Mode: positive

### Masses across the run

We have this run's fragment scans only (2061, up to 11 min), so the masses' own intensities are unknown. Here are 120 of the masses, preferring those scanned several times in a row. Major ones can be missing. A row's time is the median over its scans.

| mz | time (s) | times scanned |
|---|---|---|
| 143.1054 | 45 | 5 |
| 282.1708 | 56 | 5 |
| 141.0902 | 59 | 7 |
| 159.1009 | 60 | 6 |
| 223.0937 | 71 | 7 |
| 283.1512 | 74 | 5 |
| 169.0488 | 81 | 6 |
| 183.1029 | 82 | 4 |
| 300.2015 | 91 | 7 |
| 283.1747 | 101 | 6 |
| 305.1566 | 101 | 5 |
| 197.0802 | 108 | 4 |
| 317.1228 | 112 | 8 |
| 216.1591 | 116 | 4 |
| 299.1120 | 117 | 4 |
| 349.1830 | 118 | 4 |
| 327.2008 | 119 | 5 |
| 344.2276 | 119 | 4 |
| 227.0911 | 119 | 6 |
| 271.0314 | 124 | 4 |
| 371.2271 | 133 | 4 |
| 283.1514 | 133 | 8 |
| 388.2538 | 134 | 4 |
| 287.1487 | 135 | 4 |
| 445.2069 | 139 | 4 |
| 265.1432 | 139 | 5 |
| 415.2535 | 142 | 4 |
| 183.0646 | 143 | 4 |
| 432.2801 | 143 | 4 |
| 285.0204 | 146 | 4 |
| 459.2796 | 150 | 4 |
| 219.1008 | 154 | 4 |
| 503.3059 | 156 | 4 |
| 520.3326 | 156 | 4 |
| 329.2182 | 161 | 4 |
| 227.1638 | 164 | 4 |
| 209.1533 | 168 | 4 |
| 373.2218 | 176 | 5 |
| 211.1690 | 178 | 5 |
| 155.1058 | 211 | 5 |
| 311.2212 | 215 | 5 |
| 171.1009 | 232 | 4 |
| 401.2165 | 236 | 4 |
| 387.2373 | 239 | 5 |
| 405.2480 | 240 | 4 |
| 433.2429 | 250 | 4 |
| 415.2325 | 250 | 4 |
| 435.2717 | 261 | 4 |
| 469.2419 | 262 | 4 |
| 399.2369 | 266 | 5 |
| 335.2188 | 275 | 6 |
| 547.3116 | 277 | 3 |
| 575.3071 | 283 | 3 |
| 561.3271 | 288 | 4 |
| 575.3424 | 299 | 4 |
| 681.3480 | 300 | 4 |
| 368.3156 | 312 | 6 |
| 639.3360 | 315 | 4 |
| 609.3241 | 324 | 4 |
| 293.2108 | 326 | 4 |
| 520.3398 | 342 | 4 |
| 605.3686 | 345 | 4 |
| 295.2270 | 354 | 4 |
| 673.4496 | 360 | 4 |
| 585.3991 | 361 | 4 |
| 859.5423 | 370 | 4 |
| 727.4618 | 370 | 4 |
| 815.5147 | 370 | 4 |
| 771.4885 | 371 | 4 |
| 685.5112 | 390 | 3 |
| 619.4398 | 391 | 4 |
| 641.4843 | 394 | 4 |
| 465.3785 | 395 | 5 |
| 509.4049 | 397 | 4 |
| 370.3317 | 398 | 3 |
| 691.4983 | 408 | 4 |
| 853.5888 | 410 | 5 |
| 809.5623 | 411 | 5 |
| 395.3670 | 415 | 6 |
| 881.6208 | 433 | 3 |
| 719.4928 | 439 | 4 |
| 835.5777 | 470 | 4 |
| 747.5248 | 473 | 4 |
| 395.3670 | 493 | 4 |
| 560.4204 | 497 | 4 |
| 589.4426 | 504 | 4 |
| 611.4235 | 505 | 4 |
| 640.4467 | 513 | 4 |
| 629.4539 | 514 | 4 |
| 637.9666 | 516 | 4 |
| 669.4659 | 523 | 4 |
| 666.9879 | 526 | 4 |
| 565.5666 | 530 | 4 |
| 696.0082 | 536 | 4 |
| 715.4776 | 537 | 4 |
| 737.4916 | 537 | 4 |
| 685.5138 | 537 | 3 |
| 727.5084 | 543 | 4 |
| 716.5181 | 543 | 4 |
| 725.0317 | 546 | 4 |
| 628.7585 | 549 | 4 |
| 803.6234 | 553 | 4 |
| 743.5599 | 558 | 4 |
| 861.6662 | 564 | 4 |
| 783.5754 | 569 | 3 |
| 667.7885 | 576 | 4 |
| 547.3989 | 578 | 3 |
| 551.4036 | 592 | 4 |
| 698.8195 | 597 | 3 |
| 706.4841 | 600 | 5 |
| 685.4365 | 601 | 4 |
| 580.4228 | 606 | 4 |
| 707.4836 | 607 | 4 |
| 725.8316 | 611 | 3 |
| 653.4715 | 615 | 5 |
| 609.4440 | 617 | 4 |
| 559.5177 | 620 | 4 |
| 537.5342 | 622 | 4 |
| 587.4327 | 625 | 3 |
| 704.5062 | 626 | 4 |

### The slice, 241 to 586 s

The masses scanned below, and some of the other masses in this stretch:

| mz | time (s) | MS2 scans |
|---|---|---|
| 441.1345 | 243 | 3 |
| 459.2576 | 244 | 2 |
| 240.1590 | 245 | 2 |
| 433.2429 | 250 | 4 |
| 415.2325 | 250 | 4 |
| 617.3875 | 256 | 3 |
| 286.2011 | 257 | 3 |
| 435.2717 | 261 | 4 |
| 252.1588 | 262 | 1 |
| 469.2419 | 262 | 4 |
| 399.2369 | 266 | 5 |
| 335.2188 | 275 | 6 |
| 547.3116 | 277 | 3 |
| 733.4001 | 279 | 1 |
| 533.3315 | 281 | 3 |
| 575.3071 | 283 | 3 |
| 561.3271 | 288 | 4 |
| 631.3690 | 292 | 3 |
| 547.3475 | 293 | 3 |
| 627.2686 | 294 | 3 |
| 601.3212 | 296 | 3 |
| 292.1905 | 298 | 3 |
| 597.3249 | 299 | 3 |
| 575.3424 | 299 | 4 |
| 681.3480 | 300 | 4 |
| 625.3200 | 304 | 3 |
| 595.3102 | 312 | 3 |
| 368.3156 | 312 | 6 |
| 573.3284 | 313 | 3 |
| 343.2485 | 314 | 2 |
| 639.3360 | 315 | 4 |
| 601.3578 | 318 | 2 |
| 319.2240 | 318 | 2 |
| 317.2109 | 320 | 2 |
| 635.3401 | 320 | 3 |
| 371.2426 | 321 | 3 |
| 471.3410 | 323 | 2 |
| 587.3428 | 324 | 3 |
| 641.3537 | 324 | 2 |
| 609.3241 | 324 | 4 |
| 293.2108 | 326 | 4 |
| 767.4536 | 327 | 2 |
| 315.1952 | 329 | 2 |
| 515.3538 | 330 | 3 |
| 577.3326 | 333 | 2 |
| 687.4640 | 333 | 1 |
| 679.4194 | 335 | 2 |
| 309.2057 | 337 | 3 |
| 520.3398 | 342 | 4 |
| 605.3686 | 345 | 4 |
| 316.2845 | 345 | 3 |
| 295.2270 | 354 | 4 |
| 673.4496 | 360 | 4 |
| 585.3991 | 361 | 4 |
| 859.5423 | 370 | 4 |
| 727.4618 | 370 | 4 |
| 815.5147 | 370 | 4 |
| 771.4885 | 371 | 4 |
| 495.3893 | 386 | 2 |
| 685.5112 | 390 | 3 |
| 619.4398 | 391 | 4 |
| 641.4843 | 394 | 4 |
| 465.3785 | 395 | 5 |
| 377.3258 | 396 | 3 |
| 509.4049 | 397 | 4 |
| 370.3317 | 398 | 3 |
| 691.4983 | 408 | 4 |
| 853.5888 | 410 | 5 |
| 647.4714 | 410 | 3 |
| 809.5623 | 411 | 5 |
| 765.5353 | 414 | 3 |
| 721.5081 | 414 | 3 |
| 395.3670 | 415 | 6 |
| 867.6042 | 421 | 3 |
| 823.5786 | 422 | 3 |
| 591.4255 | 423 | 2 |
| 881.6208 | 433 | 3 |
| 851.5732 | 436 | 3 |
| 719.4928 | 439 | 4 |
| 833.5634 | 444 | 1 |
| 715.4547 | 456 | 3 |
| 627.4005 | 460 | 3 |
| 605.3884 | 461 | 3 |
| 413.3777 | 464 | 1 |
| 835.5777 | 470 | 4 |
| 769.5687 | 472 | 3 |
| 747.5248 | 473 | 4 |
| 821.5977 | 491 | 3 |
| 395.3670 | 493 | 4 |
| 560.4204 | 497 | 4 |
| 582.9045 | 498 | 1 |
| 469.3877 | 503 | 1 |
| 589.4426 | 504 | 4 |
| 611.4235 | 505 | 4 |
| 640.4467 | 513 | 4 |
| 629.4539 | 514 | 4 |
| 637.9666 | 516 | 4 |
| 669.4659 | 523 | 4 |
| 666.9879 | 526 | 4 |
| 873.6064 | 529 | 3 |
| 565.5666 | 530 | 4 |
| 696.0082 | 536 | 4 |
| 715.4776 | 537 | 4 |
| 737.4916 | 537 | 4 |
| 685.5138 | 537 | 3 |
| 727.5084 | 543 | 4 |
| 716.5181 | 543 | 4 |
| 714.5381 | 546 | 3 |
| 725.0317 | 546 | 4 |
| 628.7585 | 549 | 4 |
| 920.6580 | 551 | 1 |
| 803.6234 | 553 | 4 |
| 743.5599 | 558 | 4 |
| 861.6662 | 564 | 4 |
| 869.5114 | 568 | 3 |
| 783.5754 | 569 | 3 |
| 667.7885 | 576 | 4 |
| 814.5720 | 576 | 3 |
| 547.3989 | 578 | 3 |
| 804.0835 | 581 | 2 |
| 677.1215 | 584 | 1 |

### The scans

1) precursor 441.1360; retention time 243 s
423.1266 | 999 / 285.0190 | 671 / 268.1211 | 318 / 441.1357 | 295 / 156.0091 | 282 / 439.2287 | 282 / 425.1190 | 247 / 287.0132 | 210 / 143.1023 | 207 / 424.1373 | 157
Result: Candidate ion formulas, none certain: C19H20F3N4O5+, score 0.09.

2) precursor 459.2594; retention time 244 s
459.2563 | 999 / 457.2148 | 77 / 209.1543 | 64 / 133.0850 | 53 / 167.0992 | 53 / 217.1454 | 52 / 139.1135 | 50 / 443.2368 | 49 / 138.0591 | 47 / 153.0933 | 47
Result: Tentative composition C24H35N4O5+. The call may need more than this one scan.

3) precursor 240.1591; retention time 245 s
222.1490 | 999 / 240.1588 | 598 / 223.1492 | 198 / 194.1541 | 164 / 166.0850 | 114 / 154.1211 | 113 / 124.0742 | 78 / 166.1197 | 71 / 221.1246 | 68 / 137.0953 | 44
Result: Precursor loses CH2O2 to 194.1541. Assigned ions: 166.0850 C9H12NO2+, 154.1211 C9H16NO+, 124.0742 C7H10NO+. C13H22NO3+; most likely C13H21NO3 as [M+H]+. No structure assigned.

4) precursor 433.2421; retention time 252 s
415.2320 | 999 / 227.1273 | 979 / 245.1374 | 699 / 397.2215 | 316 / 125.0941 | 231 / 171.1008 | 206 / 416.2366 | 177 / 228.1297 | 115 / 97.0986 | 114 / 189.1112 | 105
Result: Assigned product ions: 415.2320 C21H35O8+, 227.1273 C12H19O4+. Tentative composition C21H37O9+.

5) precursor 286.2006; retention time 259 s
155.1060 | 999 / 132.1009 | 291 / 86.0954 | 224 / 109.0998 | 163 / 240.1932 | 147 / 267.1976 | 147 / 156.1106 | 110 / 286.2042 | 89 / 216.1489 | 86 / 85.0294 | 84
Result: Assigned product ions: 155.1060 C9H15O2+, 132.1009 C6H14NO2+. The ion is C15H28NO4+. Class: Carboxylic acids and derivatives.

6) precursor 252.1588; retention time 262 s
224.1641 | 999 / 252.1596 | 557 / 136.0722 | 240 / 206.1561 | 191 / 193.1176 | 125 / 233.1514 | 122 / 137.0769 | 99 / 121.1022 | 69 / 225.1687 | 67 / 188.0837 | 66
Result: The ion is C14H22NO3+.

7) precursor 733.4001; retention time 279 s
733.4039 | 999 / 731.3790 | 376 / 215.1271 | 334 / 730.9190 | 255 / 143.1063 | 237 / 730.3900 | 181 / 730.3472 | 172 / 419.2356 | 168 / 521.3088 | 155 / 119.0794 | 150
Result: Fragments with one fitting formula: 143.1063 C8H15O2+.

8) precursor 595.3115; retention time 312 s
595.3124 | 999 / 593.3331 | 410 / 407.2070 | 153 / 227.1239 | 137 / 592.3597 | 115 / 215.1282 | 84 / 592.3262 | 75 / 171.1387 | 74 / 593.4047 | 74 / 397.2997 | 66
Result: No confident match or formula.

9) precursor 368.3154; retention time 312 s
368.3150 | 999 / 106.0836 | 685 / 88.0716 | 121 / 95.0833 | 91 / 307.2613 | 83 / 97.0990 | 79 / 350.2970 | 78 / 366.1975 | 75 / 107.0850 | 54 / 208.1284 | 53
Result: The ion is C22H42NO3+.

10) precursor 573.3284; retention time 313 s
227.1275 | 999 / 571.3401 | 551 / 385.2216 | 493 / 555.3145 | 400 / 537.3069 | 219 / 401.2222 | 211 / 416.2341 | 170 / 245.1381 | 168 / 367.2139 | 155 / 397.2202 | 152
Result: Precursor loses H2O to 555.3145, 2 H2O to 537.3069. Tentative composition C30H45N4O7+. This scan alone may not settle the call.

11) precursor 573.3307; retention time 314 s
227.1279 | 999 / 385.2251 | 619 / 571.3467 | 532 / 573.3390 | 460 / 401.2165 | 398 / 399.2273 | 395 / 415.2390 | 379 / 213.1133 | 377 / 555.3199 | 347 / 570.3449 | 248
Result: No annotation.

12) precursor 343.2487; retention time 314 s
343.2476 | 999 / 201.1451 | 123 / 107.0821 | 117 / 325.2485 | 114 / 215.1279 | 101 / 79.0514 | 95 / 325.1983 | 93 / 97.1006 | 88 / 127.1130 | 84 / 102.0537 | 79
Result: Tentative composition C19H35O5+. This scan alone may not settle the call.

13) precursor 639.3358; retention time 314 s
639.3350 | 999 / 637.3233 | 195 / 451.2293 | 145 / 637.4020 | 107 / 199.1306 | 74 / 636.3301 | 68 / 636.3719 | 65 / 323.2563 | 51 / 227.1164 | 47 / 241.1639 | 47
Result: Tentative composition C31H52NaO12+. This scan alone may not settle the call.

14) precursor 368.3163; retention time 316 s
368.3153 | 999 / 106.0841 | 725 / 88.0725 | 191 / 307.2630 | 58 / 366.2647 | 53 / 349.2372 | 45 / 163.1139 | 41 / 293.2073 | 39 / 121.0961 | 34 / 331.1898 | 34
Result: The ion is C22H42NO3+. This scan alone may not settle the call.

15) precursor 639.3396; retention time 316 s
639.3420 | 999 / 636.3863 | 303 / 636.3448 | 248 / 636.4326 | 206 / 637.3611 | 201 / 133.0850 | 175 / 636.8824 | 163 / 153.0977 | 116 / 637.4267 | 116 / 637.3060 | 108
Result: Fragments with one fitting formula: 133.0850 C6H13O3+. Often a marker: 133.0850 (polyethylene glycol unit); isomers are possible.

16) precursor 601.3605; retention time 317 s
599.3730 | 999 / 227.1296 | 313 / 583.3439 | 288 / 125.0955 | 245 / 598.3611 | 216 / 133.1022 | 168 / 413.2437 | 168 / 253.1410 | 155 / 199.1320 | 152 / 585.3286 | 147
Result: Fragments with one fitting formula: 125.0955 C8H13O+.

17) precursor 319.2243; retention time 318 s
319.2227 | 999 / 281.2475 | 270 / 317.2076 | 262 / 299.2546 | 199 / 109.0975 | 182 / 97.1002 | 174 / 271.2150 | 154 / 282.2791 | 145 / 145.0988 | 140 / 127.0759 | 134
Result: Tentative composition C18H32NaO3+. This ion alone may not settle the call.

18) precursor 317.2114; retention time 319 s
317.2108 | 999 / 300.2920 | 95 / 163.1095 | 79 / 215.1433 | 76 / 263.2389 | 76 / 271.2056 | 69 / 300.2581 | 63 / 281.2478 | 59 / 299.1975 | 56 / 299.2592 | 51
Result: Precursor loses CH2O2 to 271.2056. The ion is C20H29O3+. This scan alone may not settle the call.

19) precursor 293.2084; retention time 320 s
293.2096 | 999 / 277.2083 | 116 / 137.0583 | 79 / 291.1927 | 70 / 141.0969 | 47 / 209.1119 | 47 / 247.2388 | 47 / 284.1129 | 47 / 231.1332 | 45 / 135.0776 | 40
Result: Not annotated.

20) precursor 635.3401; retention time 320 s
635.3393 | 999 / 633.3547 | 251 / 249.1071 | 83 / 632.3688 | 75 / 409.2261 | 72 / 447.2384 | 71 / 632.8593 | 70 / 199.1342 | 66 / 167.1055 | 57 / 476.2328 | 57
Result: Unknown.

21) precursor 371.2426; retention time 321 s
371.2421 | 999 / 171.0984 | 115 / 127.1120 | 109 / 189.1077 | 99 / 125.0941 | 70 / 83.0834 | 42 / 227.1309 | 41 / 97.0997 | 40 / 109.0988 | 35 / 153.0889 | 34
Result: Tentative composition C20H35O6+. This scan alone may not settle the call.

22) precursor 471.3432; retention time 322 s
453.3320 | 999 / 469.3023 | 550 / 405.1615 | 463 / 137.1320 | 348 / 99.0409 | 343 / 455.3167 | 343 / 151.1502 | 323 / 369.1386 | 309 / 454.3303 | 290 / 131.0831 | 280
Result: Precursor loses H2O to 453.3320. Fragments with one fitting formula: 137.1320 C10H17+.

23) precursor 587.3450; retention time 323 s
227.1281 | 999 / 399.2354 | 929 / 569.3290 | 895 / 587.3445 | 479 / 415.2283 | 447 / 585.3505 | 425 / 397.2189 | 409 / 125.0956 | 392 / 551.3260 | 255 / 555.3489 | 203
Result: Fragments with one fitting formula: 125.0956 C8H13O+.

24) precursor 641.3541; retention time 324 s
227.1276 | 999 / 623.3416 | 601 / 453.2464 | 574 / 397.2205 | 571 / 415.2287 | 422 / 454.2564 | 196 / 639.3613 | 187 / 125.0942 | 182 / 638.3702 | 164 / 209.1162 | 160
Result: Precursor loses H2O to 623.3416.

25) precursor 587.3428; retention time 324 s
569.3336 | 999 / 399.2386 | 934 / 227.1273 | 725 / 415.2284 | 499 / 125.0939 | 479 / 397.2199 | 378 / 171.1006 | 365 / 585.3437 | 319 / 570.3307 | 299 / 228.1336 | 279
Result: Tentative composition C30H51O11+. This scan alone may not settle the call.

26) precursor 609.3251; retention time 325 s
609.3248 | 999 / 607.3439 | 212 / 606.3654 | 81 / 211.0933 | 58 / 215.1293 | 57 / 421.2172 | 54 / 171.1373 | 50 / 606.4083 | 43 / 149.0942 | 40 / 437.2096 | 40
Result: Tentative composition C30H50NaO11+. This ion alone may not settle the call.

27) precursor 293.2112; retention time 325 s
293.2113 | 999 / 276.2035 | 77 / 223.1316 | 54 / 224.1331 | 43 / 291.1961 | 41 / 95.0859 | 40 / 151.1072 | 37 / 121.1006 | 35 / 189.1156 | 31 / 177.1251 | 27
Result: The ion is C18H29O3+. This scan alone may not settle the call.

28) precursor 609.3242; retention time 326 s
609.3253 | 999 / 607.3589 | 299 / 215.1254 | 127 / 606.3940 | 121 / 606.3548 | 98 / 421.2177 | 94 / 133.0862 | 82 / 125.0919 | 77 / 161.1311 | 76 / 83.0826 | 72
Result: Fragments with one fitting formula: 161.1311 C12H17+.

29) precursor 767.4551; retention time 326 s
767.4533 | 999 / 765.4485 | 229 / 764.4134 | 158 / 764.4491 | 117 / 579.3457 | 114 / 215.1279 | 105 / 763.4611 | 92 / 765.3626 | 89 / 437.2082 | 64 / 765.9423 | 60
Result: No annotation.

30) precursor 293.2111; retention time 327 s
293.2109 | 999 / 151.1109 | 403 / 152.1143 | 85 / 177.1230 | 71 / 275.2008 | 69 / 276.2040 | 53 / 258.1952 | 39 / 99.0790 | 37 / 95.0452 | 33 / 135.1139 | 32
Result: C18H29O3+; most likely C18H28O3 as [M+H]+. No structure assigned.

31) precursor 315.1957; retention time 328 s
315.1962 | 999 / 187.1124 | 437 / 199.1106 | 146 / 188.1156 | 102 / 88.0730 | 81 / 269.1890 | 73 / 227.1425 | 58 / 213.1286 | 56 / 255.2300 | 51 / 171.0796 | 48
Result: Precursor loses CH2O2 to 269.1890.

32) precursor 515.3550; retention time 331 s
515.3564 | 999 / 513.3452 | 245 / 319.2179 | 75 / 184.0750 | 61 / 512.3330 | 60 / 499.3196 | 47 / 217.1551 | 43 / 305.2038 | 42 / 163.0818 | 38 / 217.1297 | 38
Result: Tentative composition C28H51O8+. This scan alone may not settle the call.

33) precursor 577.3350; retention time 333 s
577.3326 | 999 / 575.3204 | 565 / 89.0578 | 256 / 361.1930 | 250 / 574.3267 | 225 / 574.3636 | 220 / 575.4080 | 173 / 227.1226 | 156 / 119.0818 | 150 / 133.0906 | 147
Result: Unassigned.

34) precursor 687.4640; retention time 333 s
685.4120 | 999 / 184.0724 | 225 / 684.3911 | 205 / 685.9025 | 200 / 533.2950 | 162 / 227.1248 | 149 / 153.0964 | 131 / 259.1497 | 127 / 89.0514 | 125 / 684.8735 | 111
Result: Not annotated.

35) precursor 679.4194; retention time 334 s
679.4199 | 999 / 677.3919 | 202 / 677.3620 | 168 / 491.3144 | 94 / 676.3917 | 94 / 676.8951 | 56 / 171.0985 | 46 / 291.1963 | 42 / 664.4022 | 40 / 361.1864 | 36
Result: Unknown.

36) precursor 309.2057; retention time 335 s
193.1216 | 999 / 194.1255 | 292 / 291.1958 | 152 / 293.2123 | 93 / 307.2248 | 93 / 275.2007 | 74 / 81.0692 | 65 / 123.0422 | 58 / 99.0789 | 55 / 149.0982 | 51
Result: The ion is C18H29O4+. This scan alone may not settle the call.

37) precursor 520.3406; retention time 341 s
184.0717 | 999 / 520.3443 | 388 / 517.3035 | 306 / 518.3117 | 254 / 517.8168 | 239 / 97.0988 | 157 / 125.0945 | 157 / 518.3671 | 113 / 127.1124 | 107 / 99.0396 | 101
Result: The ion is C26H51NO7P+. This scan alone may not settle the call.

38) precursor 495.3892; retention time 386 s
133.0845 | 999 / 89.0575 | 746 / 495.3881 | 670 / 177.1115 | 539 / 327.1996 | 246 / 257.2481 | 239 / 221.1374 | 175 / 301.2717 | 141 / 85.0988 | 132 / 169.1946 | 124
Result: Assigned product ions: 327.1996 C14H31O8+, 221.1374 C10H21O5+, 177.1115 C8H17O4+, 133.0845 C6H13O3+. C26H55O8+; most likely C26H54O8 as [M+H]+. No structure assigned. Class: Organooxygen compounds.
Possible structures for C26H54O8 [M+H]+ (probability): 48% Dodecylheptaglycol, CCCCCCCCCCCCOCCOCCOCCOCCOCCOCCOCCO; 52% other

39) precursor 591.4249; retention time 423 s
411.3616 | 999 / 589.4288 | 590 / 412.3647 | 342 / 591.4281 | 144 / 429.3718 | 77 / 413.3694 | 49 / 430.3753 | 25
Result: C35H59O7+; most likely C35H58O7 as [M+H]+. No structure assigned.
Possible structures for C35H58O7 [M+H]+ (probability): 47% CCC(CCC(C)C1CCC2C3C(=O)C=C4CC(OC5OC(CO)C(O)C(O)C5O)CCC4(C)C3CCC12C)C(C)C; 53% other

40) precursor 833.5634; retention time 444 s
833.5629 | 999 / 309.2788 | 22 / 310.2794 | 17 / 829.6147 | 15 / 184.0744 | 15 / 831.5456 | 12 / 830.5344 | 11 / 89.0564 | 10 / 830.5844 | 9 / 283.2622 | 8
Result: Unknown.

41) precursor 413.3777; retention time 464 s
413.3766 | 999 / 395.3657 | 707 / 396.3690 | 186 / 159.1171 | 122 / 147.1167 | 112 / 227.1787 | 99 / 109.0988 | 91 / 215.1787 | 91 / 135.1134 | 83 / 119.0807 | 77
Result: Peaks explained: 395.3657 C29H47+, 147.1167 C11H15+. The ion is C29H49O+.

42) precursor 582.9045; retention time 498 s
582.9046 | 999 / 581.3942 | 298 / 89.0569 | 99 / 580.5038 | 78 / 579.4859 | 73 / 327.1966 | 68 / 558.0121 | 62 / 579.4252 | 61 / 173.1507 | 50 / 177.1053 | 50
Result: No confident match or formula.

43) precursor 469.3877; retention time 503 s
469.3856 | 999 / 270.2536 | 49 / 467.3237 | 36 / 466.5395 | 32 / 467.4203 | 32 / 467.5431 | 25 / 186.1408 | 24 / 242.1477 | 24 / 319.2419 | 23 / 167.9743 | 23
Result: Tentative composition C26H54NaO5+. This ion alone may not settle the call.

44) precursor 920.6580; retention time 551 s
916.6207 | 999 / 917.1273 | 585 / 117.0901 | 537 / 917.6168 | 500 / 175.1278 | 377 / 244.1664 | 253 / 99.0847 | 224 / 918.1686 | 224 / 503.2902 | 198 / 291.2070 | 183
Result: Fragments with one fitting formula: 117.0901 C6H13O2+.

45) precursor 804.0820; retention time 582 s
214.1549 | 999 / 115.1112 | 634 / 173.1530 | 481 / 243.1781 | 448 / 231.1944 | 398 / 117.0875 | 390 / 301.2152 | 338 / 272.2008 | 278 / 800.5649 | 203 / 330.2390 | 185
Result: Fragments with one fitting formula: 173.1530 C10H21O2+, 115.1112 C7H15O+.

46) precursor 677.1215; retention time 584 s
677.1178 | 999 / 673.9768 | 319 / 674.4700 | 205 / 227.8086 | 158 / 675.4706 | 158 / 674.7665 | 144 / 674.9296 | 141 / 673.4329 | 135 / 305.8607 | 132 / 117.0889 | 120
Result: No confident match or formula.

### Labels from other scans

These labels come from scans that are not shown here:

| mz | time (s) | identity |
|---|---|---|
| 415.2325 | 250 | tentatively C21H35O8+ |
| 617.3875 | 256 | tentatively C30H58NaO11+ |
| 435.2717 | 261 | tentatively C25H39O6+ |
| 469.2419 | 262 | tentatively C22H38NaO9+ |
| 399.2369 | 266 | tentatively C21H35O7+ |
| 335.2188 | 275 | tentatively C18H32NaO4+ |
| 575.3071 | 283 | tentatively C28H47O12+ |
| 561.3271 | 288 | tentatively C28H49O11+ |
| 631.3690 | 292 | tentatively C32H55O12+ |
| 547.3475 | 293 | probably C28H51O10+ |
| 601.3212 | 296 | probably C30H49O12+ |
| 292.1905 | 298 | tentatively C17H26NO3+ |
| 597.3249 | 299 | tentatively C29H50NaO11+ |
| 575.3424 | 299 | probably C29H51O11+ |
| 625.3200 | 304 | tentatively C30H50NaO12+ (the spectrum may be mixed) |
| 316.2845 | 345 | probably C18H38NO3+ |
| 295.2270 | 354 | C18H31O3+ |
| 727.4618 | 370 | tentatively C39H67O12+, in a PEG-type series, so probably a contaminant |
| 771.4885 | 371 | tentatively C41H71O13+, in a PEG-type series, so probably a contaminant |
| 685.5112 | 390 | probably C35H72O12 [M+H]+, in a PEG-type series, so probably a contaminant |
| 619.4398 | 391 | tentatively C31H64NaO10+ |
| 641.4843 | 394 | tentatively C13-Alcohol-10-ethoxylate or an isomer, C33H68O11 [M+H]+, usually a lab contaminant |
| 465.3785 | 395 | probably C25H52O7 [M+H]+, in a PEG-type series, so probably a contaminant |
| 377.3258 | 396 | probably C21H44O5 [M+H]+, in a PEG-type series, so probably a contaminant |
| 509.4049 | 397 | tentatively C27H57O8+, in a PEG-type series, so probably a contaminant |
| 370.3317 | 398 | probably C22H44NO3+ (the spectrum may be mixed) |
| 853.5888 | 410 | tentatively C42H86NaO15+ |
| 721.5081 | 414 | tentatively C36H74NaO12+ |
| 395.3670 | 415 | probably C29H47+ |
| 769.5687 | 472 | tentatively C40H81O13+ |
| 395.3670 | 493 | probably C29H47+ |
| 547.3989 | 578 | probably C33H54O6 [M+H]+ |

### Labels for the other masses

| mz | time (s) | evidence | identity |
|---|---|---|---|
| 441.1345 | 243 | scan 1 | unassigned |
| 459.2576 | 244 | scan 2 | tentatively C24H35N4O5+ |
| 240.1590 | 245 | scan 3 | probably C13H21NO3 [M+H]+ |
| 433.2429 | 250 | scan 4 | tentatively C21H37O9+ |
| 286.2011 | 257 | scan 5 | C15H28NO4+ |
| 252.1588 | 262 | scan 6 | C14H22NO3+ |
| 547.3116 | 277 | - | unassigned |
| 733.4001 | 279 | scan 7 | unassigned |
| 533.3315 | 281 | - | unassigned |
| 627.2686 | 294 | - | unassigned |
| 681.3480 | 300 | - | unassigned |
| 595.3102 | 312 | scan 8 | unassigned |
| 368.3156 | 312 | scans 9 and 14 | probably C22H42NO3+ |
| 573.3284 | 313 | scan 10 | tentatively C30H45N4O7+ |
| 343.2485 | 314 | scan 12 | tentatively C19H35O5+ |
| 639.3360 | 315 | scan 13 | tentatively C31H52NaO12+ |
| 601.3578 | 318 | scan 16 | unassigned |
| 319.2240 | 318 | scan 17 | tentatively C18H32NaO3+ |
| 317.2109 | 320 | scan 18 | probably C20H29O3+ |
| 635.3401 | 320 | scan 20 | unassigned |
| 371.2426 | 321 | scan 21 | tentatively C20H35O6+ |
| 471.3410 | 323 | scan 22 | unassigned |
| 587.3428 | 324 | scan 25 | tentatively C30H51O11+ |
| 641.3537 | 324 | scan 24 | unassigned |
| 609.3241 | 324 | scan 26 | tentatively C30H50NaO11+ |
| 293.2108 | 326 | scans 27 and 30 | probably C18H28O3 [M+H]+ |
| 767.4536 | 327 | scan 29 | unassigned |
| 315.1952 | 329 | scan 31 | unassigned |
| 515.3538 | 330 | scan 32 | tentatively C28H51O8+ |
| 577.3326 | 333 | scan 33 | unassigned |
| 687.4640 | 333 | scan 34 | unassigned |
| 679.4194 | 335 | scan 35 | unassigned |
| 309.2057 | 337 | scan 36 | probably C18H29O4+ |
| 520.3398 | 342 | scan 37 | probably C26H51NO7P+ |
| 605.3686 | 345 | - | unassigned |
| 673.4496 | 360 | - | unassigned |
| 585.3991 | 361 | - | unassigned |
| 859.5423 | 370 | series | probably an ethoxylated polymer, in a series with steps of C2H4O |
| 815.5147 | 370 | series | probably an ethoxylated polymer, in a series with steps of C2H4O |
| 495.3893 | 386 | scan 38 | probably C26H54O8 [M+H]+, in a PEG-type series, so probably a contaminant |
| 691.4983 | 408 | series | probably an ethoxylated polymer, in a series with steps of C2H4O |
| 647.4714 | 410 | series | probably an ethoxylated polymer, in a series with steps of C2H4O |
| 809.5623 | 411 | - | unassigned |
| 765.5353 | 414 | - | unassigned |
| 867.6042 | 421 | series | probably an ethoxylated polymer, in a series with steps of C2H4O |
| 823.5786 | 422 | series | probably an ethoxylated polymer, in a series with steps of C2H4O |
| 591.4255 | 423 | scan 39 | probably C35H58O7 [M+H]+ |
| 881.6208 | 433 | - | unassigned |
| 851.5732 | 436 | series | probably an ethoxylated polymer, in a series with steps of C2H4O |
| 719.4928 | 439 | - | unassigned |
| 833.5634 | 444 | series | probably an ethoxylated polymer, in a series with steps of C2H4O |
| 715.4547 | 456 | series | probably an ethoxylated polymer, in a series with steps of C2H4O |
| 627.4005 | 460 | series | probably an ethoxylated polymer, in a series with steps of C2H4O |
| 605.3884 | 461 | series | probably an ethoxylated polymer, in a series with steps of C2H4O |
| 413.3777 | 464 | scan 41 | C29H49O+ |
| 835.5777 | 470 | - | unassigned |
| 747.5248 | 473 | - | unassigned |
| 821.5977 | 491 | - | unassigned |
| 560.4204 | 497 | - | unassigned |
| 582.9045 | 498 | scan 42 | unassigned |
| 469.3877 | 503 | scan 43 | tentatively C26H54NaO5+ |
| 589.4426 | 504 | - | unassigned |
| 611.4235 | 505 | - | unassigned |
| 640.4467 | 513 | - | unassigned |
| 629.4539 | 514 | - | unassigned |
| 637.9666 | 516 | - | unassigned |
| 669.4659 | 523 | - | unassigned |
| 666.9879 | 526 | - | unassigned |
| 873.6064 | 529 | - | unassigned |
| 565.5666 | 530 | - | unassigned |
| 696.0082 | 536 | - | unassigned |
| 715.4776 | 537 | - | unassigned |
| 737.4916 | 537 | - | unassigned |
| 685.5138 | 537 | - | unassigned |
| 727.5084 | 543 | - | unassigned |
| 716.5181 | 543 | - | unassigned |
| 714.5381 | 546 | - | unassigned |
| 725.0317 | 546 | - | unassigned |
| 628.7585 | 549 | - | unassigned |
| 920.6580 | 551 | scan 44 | unassigned |
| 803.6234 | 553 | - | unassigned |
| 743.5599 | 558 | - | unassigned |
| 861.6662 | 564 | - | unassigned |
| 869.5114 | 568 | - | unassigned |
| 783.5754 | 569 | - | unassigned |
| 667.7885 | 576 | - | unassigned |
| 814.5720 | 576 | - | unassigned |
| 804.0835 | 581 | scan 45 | unassigned |
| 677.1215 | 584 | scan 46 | unassigned |